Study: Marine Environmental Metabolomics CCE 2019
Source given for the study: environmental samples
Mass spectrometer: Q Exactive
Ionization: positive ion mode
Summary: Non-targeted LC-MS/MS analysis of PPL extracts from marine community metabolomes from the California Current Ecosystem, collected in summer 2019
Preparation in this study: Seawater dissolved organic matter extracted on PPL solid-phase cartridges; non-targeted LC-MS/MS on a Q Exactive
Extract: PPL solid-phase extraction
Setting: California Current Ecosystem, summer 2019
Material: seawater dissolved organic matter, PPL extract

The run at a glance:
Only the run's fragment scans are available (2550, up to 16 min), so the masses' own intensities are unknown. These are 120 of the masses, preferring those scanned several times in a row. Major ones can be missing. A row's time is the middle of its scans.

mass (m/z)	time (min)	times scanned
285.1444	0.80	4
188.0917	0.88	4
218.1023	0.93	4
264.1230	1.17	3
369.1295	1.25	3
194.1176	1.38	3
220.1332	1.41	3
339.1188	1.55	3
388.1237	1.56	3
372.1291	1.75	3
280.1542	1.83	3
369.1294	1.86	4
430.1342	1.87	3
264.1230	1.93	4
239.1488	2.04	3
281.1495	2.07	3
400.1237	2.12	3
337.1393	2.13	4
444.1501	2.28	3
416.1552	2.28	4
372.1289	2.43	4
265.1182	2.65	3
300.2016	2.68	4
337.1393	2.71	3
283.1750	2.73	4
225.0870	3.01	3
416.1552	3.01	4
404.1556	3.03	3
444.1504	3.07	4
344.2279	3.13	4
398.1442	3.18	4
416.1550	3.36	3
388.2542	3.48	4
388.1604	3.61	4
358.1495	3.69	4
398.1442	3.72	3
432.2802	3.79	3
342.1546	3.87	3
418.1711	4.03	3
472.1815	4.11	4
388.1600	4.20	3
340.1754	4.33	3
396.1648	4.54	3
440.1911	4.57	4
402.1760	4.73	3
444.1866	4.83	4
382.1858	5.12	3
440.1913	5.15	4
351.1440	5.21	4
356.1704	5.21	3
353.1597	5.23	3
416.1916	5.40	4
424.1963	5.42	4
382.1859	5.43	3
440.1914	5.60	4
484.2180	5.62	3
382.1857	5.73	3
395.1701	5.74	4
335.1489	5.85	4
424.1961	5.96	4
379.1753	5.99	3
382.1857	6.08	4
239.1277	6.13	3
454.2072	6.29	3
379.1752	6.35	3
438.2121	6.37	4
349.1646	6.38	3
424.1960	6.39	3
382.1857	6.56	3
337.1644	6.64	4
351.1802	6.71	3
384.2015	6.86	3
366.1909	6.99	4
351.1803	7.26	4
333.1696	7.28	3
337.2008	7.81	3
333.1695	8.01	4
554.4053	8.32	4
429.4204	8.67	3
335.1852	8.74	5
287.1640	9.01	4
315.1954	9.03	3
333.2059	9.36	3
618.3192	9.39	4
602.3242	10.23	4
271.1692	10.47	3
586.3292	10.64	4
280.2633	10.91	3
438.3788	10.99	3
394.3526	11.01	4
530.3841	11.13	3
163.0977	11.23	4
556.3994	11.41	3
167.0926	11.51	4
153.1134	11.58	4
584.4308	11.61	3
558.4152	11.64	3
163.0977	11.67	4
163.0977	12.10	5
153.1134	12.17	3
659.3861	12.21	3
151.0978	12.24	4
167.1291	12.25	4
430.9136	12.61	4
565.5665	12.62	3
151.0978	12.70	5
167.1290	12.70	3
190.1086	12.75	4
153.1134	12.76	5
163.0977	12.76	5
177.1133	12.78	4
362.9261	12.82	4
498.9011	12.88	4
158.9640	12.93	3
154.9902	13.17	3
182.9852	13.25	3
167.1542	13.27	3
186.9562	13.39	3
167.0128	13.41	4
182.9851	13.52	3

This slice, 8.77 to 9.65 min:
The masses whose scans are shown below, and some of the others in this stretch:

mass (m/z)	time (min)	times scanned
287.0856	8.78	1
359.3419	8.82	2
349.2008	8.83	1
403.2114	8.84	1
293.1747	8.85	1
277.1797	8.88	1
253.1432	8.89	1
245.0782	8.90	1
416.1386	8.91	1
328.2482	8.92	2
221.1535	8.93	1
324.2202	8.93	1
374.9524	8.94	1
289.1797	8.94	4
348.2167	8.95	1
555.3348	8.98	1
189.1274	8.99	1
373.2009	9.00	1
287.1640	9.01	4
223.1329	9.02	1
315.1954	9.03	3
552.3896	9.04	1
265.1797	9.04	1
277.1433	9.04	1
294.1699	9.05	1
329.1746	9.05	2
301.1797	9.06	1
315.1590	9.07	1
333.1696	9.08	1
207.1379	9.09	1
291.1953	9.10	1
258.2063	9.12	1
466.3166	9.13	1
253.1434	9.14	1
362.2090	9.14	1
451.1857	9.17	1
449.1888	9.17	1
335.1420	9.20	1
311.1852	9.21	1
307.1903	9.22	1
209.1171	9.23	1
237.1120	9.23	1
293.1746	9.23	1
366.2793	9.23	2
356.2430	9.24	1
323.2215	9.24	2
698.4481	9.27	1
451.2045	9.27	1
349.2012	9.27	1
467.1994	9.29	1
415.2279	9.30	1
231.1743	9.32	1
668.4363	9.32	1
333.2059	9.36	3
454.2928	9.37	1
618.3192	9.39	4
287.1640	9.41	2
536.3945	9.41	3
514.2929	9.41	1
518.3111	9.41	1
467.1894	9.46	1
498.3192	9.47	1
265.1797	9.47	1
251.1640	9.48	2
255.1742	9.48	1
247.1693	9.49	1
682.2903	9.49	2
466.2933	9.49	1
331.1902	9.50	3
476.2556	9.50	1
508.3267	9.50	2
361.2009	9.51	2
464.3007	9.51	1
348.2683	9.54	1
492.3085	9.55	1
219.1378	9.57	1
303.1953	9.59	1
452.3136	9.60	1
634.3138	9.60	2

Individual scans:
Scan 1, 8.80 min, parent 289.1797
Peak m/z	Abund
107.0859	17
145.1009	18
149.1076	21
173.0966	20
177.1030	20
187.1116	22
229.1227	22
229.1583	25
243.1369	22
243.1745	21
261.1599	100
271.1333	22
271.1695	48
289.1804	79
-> The ion is C18H25O3+.
Peaks: m/z 107.0859 C8H11+; m/z 173.0966 C12H13O+; m/z 187.1116 C13H15O+; m/z 229.1227 C15H17O2+ (loss of C3H8O); m/z 243.1745 C17H23O+ (loss of CH2O2); m/z 271.1695 C18H23O2+ (loss of H2O); m/z 289.1804 precursor
Structure candidates for C18H24O3 [M+H]+, most likely first: 10% CC12CCC3C(CCC45CC(=O)CCC34O5)C1CCC2=O; 10% CC12CCC3C(CCC4=CC(=O)CC43CO)C1CCC2=O; 10% CC12CCC3C(CCC4=CC(=O)CC43C)C1CCC(=O)O2; 70% other

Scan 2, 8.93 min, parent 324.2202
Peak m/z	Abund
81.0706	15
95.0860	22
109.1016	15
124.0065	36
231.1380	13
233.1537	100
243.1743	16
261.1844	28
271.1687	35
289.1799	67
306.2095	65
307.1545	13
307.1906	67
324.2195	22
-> Reads as calcium adduct ion (CaC17H34NO2+).

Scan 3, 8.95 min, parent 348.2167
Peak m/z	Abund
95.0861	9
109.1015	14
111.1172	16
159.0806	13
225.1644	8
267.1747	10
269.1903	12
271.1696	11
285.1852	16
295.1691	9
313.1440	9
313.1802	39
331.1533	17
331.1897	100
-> Ion C20H30NO4+, likely [M+NH4]+ of C20H26O4; structure open.
Peaks: m/z 95.0861 C7H11+; m/z 109.1015 C8H13+; m/z 111.1172 C8H15+; m/z 159.0806 C11H11O+; m/z 225.1644 C17H21+; m/z 267.1747 C19H23O+; m/z 269.1903 C19H25O+ (loss of CH5NO3); m/z 271.1696 C18H23O2+ (loss of C2H7NO2); m/z 285.1852 C19H25O2+ (loss of CH5NO2); m/z 313.1802 C20H25O3+ (loss of H2O + NH3)

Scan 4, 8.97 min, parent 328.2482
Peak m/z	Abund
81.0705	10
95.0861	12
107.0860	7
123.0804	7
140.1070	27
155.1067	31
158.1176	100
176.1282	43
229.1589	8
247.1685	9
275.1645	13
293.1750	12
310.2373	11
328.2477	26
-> [M+H]+ of C18H33NO4; probably CC(C)CC1NC(=O)CCCCCCCC(C)OC(=O)CC1O or a near isomer.
Peaks: m/z 81.0705 C6H9+; m/z 95.0861 C7H11+; m/z 107.0860 C8H11+; m/z 123.0804 C8H11O+; m/z 140.1070 C8H14NO+; m/z 155.1067 C9H15O2+; m/z 158.1176 C8H16NO2+; m/z 176.1282 C8H18NO3+; m/z 229.1589 C16H21O+; m/z 328.2477 precursor

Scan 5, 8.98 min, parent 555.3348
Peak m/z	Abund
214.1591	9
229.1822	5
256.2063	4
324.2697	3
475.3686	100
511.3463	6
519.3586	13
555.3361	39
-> Neutral losses: HCl to 519.3586. Ranked ion formulas (unconfirmed): C33H48ClN2O3+, score 0.13.

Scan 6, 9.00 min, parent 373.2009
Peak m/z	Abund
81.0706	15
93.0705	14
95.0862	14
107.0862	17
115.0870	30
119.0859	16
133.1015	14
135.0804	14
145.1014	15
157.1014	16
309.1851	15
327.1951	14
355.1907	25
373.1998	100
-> The ion is C22H29O5+.
Peaks: m/z 81.0706 C6H9+; m/z 93.0705 C7H9+; m/z 95.0862 C7H11+; m/z 107.0862 C8H11+; m/z 119.0859 C9H11+; m/z 135.0804 C9H11O+; m/z 157.1014 C12H13+; m/z 309.1851 C21H25O2+ (loss of CH2O2 + H2O); m/z 355.1907 C22H27O4+ (loss of H2O); m/z 373.1998 precursor
Structure candidates for C22H28O5 [M+H]+, most likely first: 12% meprednisone, CC1CC2C3CCC4=CC(=O)C=CC4(C)C3C(=O)CC2(C)C1(O)C(=O)CO; 4% CC1CC2(C)C(CC3OC34C(C)C3(C(C)C)OC3C3OC324)C2=C1C(=O)OC2; 84% other

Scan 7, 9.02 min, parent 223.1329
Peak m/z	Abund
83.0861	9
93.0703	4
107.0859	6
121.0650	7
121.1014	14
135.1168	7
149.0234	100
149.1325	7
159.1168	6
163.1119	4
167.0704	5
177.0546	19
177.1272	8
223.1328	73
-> The ion is C13H19O3+. May be an in-source fragment. Much of the strong signal is not assigned to this ion.

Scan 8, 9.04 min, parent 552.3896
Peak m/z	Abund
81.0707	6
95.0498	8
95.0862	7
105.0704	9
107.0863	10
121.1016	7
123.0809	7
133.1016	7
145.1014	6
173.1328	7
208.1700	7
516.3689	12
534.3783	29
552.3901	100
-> The ion is C31H54NO7+.
Peaks: m/z 81.0707 C6H9+; m/z 95.0498 C6H7O+; m/z 95.0862 C7H11+; m/z 105.0704 C8H9+; m/z 107.0863 C8H11+; m/z 121.1016 C9H13+; m/z 123.0809 C8H11O+; m/z 173.1328 C13H17+; m/z 208.1700 C13H22NO+; m/z 516.3689 C31H50NO5+ (loss of 2 H2O); m/z 552.3901 precursor

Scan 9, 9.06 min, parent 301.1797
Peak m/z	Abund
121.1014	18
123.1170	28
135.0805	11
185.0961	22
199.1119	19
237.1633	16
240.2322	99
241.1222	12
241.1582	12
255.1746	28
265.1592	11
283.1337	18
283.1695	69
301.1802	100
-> The ion is C19H25O3+.
Peaks: m/z 121.1014 C9H13+; m/z 123.1170 C9H15+; m/z 135.0805 C9H11O+; m/z 185.0961 C13H13O+; m/z 199.1119 C14H15O+; m/z 241.1222 C16H17O2+ (loss of C3H8O); m/z 255.1746 C18H23O+ (loss of CH2O2); m/z 265.1592 C19H21O+ (loss of 2 H2O); m/z 283.1695 C19H23O2+ (loss of H2O); m/z 301.1802 precursor

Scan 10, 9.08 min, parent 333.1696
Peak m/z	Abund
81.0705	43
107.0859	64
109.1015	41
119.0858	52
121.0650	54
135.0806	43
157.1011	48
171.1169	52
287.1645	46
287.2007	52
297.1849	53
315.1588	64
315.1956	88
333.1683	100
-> The ion is C19H25O5+.
Peaks: m/z 81.0705 C6H9+; m/z 107.0859 C8H11+; m/z 109.1015 C8H13+; m/z 119.0858 C9H11+; m/z 121.0650 C8H9O+; m/z 135.0806 C9H11O+; m/z 157.1011 C12H13+; m/z 171.1169 C13H15+; m/z 287.1645 C18H23O3+ (loss of CH2O2); m/z 333.1683 precursor

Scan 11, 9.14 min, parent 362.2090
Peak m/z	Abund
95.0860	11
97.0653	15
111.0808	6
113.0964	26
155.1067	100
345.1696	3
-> Ranked ion formulas (unconfirmed): C17H33NO5P+, score 0.54. If right, neutral C17H32NO5P, [M+H]+. Assuming C17H33NO5P+: assigned product ions: 155.1067 C9H15O2+, 113.0964 C7H13O+, 111.0808 C7H11O+, 97.0653 C6H9O+, 95.0860 C7H11+.

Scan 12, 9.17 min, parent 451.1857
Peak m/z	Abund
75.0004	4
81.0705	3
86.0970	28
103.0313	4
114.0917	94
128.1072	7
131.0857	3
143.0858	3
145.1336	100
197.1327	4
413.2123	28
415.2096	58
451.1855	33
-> Neutral losses: HCl to 415.2096. Fragments with one fitting formula: 145.1336 C7H17N2O+, 128.1072 C7H14NO+, 114.0917 C6H12NO+, 86.0970 C5H12N+. Commonly read as 86.0970 (leucine or isoleucine immonium), though other structures fit.

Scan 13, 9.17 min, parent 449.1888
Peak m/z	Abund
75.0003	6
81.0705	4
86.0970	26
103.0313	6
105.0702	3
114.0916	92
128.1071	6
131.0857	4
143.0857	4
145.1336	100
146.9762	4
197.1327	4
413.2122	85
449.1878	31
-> Fragments with one fitting formula: 145.1336 C7H17N2O+, 128.1071 C7H14NO+, 114.0916 C6H12NO+, 86.0970 C5H12N+. Commonly read as 86.0970 (leucine or isoleucine immonium), though other structures fit.

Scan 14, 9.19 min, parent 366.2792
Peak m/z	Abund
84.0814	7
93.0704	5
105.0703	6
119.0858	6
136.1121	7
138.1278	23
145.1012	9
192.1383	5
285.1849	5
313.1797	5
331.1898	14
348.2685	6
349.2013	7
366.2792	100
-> Ion C25H36NO+, likely [M+H]+ of C25H35NO; structure open. A better scan would help confirm this.
Peaks: m/z 84.0814 C5H10N+; m/z 93.0704 C7H9+; m/z 105.0703 C8H9+; m/z 119.0858 C9H11+; m/z 136.1121 C9H14N+; m/z 138.1278 C9H16N+; m/z 192.1383 C12H18NO+; m/z 348.2685 C25H34N+ (loss of H2O); m/z 366.2792 precursor

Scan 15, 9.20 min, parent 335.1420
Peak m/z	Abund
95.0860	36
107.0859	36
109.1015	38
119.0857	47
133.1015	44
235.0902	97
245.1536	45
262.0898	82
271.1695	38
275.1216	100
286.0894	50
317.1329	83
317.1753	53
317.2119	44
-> Neutral losses: H2O to 317.1329, C2H4O2 to 275.1216. Ranked ion formulas (unconfirmed): C17H23N2O3S+, score 0.83. If right, neutral C17H22N2O3S, [M+H]+. Assuming C17H23N2O3S+: fragment formulas: 317.1329 C17H21N2O2S+, 275.1216 C15H19N2OS+, 262.0898 C14H16NO2S+, 245.1536 C16H21O2+, 235.0902 C12H15N2OS+, 119.0857 C9H11+, 109.1015 C8H13+, 107.0859 C8H11+, 95.0860 C7H11+.

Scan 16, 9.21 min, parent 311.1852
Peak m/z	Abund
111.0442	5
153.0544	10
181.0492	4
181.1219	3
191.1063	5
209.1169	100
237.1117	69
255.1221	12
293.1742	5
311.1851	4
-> Best ion formula, uncertain: C17H27O5+.
Peaks: m/z 111.0442 C6H7O2+; m/z 153.0544 C8H9O3+; m/z 181.0492 C9H9O4+; m/z 191.1063 C12H15O2+; m/z 209.1169 C12H17O3+; m/z 311.1851 precursor

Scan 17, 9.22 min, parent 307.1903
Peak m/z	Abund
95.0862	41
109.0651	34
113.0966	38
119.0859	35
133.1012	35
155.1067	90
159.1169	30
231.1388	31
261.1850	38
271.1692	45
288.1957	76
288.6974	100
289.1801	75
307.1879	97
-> Neutral losses: H2O to 289.1801, 2 H2O to 271.1692, CH2O2 to 261.1850. Fragments with one fitting formula: 159.1169 C12H15+, 155.1067 C9H15O2+, 119.0859 C9H11+, 113.0966 C7H13O+, 109.0651 C7H9O+, 95.0862 C7H11+.

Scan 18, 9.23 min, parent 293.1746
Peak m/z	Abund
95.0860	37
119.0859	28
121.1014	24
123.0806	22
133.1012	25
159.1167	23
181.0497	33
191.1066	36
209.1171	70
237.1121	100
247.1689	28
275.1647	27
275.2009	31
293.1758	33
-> Neutral losses: H2O to 275.1647, CH2O2 to 247.1689, C4H8 to 237.1121. Fragments with one fitting formula: 123.0806 C8H11O+, 121.1014 C9H13+, 119.0859 C9H11+, 95.0860 C7H11+.

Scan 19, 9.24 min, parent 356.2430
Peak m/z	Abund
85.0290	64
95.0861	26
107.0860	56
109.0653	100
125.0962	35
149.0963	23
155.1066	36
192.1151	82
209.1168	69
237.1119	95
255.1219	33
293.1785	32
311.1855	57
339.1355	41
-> Ion C19H34NO5+, likely [M+NH4]+ of C19H30O5; structure open.
Peaks: m/z 85.0290 C4H5O2+; m/z 95.0861 C7H11+; m/z 107.0860 C8H11+; m/z 109.0653 C7H9O+; m/z 125.0962 C8H13O+; m/z 149.0963 C10H13O+; m/z 155.1066 C9H15O2+; m/z 192.1151 C12H16O2+•; m/z 209.1168 C12H17O3+; m/z 311.1855 C17H27O5+ (loss of C2H7N)

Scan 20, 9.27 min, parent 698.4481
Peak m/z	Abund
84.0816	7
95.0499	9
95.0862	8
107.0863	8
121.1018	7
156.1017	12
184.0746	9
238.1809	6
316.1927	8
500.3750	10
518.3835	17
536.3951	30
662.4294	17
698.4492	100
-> Best ion formula, uncertain: C37H64NO11+. A better scan would help confirm this.
Peaks: m/z 84.0816 C5H10N+; m/z 95.0499 C6H7O+; m/z 95.0862 C7H11+; m/z 107.0863 C8H11+; m/z 121.1018 C9H13+; m/z 156.1017 C8H14NO2+; m/z 238.1809 C14H24NO2+; m/z 500.3750 C31H50NO4+; m/z 536.3951 C31H54NO6+; m/z 662.4294 C37H60NO9+ (loss of 2 H2O); m/z 698.4492 precursor

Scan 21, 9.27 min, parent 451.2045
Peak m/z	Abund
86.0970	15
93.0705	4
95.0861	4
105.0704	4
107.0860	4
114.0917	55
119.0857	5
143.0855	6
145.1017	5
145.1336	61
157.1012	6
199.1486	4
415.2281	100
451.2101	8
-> Neutral losses: HCl to 415.2281. Fragments with one fitting formula: 157.1012 C12H13+, 145.1336 C7H17N2O+, 143.0855 C11H11+, 114.0917 C6H12NO+, 86.0970 C5H12N+.

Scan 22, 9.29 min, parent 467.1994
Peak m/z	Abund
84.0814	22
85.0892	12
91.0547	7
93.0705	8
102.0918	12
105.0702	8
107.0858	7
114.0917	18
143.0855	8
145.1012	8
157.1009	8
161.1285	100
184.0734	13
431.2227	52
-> Fragments with one fitting formula: 161.1285 C7H17N2O2+, 143.0855 C11H11+, 114.0917 C6H12NO+, 107.0858 C8H11+, 105.0702 C8H9+, 102.0918 C5H12NO+, 93.0705 C7H9+, 91.0547 C7H7+, 84.0814 C5H10N+. Commonly read as 84.0814 (lysine or pipecolate immonium), though other structures fit.

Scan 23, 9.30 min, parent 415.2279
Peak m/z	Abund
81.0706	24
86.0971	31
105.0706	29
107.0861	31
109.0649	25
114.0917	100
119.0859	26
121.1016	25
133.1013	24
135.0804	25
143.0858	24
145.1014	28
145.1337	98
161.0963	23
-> Fragments with one fitting formula: 145.1337 C7H17N2O+, 143.0858 C11H11+, 135.0804 C9H11O+, 121.1016 C9H13+, 119.0859 C9H11+, 114.0917 C6H12NO+, 109.0649 C7H9O+, 107.0861 C8H11+, 105.0706 C8H9+, 86.0971 C5H12N+, 81.0706 C6H9+. Commonly read as 86.0971 (leucine or isoleucine immonium), though other structures fit.

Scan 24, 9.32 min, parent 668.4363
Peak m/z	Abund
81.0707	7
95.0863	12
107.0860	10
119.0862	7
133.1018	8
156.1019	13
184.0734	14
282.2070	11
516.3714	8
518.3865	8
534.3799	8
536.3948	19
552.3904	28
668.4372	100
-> Neutral losses: C5H8O4 to 536.3948. Fragments with one fitting formula: 156.1019 C8H14NO2+, 119.0862 C9H11+, 107.0860 C8H11+, 95.0863 C7H11+.

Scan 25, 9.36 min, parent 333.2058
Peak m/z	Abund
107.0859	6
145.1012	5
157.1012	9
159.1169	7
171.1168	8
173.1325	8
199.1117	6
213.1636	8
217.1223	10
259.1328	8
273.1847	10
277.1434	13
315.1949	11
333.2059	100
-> Ion C20H29O4+, likely [M+H]+ of C20H28O4; structure open.
Peaks: m/z 107.0859 C8H11+; m/z 157.1012 C12H13+; m/z 159.1169 C12H15+; m/z 171.1168 C13H15+; m/z 173.1325 C13H17+; m/z 199.1117 C14H15O+; m/z 213.1636 C16H21+; m/z 217.1223 C14H17O2+; m/z 259.1328 C16H19O3+ (loss of C4H10O); m/z 277.1434 C16H21O4+ (loss of C4H8); m/z 333.2059 precursor

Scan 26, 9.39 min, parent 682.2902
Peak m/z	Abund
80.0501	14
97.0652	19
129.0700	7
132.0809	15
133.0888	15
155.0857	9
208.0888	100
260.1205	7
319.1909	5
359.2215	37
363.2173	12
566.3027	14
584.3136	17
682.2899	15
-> Neutral losses: H3PO4 to 584.3136. Fragments with one fitting formula: 155.0857 C12H11+, 132.0809 C9H10N+, 129.0700 C10H9+, 97.0652 C6H9O+, 80.0501 C5H6N+.

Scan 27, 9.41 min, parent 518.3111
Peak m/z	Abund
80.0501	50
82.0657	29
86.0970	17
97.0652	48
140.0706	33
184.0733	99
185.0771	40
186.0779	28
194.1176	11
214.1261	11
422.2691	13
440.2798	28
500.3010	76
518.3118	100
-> Neutral losses: H2O to 500.3010. Fragments with one fitting formula: 140.0706 C7H10NO2+, 97.0652 C6H9O+, 86.0970 C5H12N+, 82.0657 C5H8N+, 80.0501 C5H6N+.

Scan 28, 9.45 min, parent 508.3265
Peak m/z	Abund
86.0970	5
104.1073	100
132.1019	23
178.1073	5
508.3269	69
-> [M+H]+ of C28H45NO7; probably CCC=CCC=CCC=CCC=CCC=CCC(=O)OCC(O)COC(OCC[N+](C)(C)C)C(=O)[O-] or a near isomer.
Peaks: m/z 86.0970 C5H12N+; m/z 104.1073 C5H14NO+; m/z 132.1019 C6H14NO2+; m/z 178.1073 C7H16NO4+; m/z 508.3269 precursor

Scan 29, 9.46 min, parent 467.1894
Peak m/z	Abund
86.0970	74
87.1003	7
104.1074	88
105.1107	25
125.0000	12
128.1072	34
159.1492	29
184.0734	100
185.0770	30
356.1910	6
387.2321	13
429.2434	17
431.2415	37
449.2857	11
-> Fragments with one fitting formula: 159.1492 C8H19N2O+, 128.1072 C7H14NO+, 104.1074 C5H14NO+, 86.0970 C5H12N+. Commonly read as 104.1074 (choline), though other structures fit.

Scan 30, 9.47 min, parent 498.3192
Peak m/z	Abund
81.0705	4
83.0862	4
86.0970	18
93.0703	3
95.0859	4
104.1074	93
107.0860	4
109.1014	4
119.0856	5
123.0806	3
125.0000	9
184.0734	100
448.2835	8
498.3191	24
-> Tentatively the lipid LPC 15:0;O (C23H48NO8P, [M+H]+).
Peaks: m/z 86.0970 C5H12N+; m/z 104.1074 C5H14NO+; m/z 109.1014 C8H13+; m/z 119.0856 C9H11+; m/z 125.0000 C2H6O4P+; m/z 184.0734 C5H15NO4P+; m/z 448.2835 C22H43NO6P+; m/z 498.3191 precursor

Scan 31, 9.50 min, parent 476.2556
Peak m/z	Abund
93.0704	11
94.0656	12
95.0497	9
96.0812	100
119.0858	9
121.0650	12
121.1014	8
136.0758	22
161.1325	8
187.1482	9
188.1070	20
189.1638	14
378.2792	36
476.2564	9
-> Neutral losses: H3PO4 to 378.2792. Fragments with one fitting formula: 161.1325 C12H17+, 136.0758 C8H10NO+, 121.1014 C9H13+, 121.0650 C8H9O+, 119.0858 C9H11+, 96.0812 C6H10N+, 95.0497 C6H7O+, 94.0656 C6H8N+, 93.0704 C7H9+. Commonly read as 136.0758 (tyrosine immonium), though other structures fit. Ranked ion formulas (unconfirmed): C26H39NO5P+, score 0.30.

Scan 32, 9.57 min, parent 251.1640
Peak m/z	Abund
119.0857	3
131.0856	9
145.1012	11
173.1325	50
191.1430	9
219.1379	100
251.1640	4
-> The ion is C15H23O3+.
Peaks: m/z 131.0856 C10H11+; m/z 173.1325 C13H17+ (loss of C2H6O3); m/z 191.1430 C13H19O+ (loss of C2H4O2); m/z 219.1379 C14H19O2+ (loss of CH4O); m/z 251.1640 precursor

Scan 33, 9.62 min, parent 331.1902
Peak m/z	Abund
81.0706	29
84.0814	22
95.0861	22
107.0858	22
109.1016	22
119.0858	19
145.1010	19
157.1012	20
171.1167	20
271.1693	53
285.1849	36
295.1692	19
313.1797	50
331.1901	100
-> Neutral losses: H2O to 313.1797, 2 H2O to 295.1692, CH2O2 to 285.1849, C2H4O2 to 271.1693. Fragments with one fitting formula: 157.1012 C12H13+, 119.0858 C9H11+, 109.1016 C8H13+, 107.0858 C8H11+, 95.0861 C7H11+, 84.0814 C5H10N+, 81.0706 C6H9+. Commonly read as 84.0814 (lysine or pipecolate immonium), though other structures fit.

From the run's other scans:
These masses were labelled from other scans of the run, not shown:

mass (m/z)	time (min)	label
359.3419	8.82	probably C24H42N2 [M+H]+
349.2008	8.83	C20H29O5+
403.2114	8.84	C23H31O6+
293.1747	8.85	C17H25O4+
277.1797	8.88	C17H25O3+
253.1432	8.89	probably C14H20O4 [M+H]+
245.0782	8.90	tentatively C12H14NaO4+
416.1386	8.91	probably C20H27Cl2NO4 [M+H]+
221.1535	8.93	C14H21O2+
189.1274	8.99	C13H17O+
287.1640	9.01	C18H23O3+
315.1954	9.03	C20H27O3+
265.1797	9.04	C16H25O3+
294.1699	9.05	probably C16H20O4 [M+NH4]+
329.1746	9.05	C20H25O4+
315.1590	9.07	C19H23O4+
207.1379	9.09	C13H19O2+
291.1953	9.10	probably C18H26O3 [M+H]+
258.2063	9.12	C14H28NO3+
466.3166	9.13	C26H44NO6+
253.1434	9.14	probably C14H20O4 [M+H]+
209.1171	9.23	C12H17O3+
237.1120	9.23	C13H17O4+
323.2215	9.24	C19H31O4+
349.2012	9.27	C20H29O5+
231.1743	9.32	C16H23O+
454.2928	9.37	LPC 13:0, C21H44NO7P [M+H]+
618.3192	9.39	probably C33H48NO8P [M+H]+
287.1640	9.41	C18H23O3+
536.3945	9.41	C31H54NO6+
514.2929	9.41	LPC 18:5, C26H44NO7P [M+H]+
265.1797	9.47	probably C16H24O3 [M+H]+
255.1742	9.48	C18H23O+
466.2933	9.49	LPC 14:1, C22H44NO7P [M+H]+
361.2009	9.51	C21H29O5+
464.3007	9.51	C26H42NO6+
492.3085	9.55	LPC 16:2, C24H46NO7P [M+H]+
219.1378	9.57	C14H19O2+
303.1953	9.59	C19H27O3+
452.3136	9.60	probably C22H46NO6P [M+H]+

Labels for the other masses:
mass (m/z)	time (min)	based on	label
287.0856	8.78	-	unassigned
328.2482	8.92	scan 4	likely CC(C)CC1NC(=O)CCCCCCCC(C)OC(=O)CC1O or an isomer, C18H33NO4 [M+H]+
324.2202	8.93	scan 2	probably a calcium adduct ion
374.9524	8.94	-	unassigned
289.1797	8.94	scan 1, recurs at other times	C18H25O3+ (perhaps background, or a peak's tail)
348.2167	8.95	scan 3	probably C20H26O4 [M+NH4]+
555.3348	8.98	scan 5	unassigned
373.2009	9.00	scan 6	C22H29O5+
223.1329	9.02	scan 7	probably C13H19O3+ (the spectrum may be mixed)
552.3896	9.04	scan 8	C31H54NO7+
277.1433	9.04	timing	probably [M+H]+ of the molecule that gives 294.1699 (C16H20O4)
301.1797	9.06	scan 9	C19H25O3+
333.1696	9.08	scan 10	C19H25O5+
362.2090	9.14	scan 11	unassigned
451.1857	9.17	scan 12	unassigned
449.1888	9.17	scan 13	unassigned
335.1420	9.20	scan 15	unassigned
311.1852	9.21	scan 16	tentatively C17H27O5+
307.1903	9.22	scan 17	unassigned
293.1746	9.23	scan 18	unassigned
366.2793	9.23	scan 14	probably C25H35NO [M+H]+
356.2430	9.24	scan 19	probably C19H30O5 [M+NH4]+
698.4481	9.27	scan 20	tentatively C37H64NO11+
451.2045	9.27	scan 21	unassigned
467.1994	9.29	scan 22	unassigned
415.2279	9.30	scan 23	unassigned
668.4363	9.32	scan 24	unassigned
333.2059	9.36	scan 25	probably C20H28O4 [M+H]+
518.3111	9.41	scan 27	unassigned
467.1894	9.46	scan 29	unassigned
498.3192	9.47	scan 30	tentatively LPC 15:0;O, C23H48NO8P [M+H]+
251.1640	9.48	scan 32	C15H23O3+
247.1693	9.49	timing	probably [M+H-H2O]+ of the molecule that gives 265.1797 (C16H24O3)
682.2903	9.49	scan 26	unassigned
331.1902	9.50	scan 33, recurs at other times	unassigned (perhaps background, or a peak's tail)
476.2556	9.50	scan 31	unassigned
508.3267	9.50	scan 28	likely CCC=CCC=CCC=CCC=CCC=CCC(=O)OCC(O)COC(OCC[N+](C)(C)C)C(=O)[O-] or an isomer, C28H45NO7 [M+H]+
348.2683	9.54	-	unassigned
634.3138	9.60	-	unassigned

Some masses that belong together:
- At 9.05 min, 2 masses probably come from one molecule, C16H20O4: 294.1699 [M+NH4]+ and 277.1433 [M+H]+.
- At 9.47 min, 2 masses probably come from one molecule, C16H24O3: 265.1797 [M+H]+ and 247.1693 [M+H-H2O]+.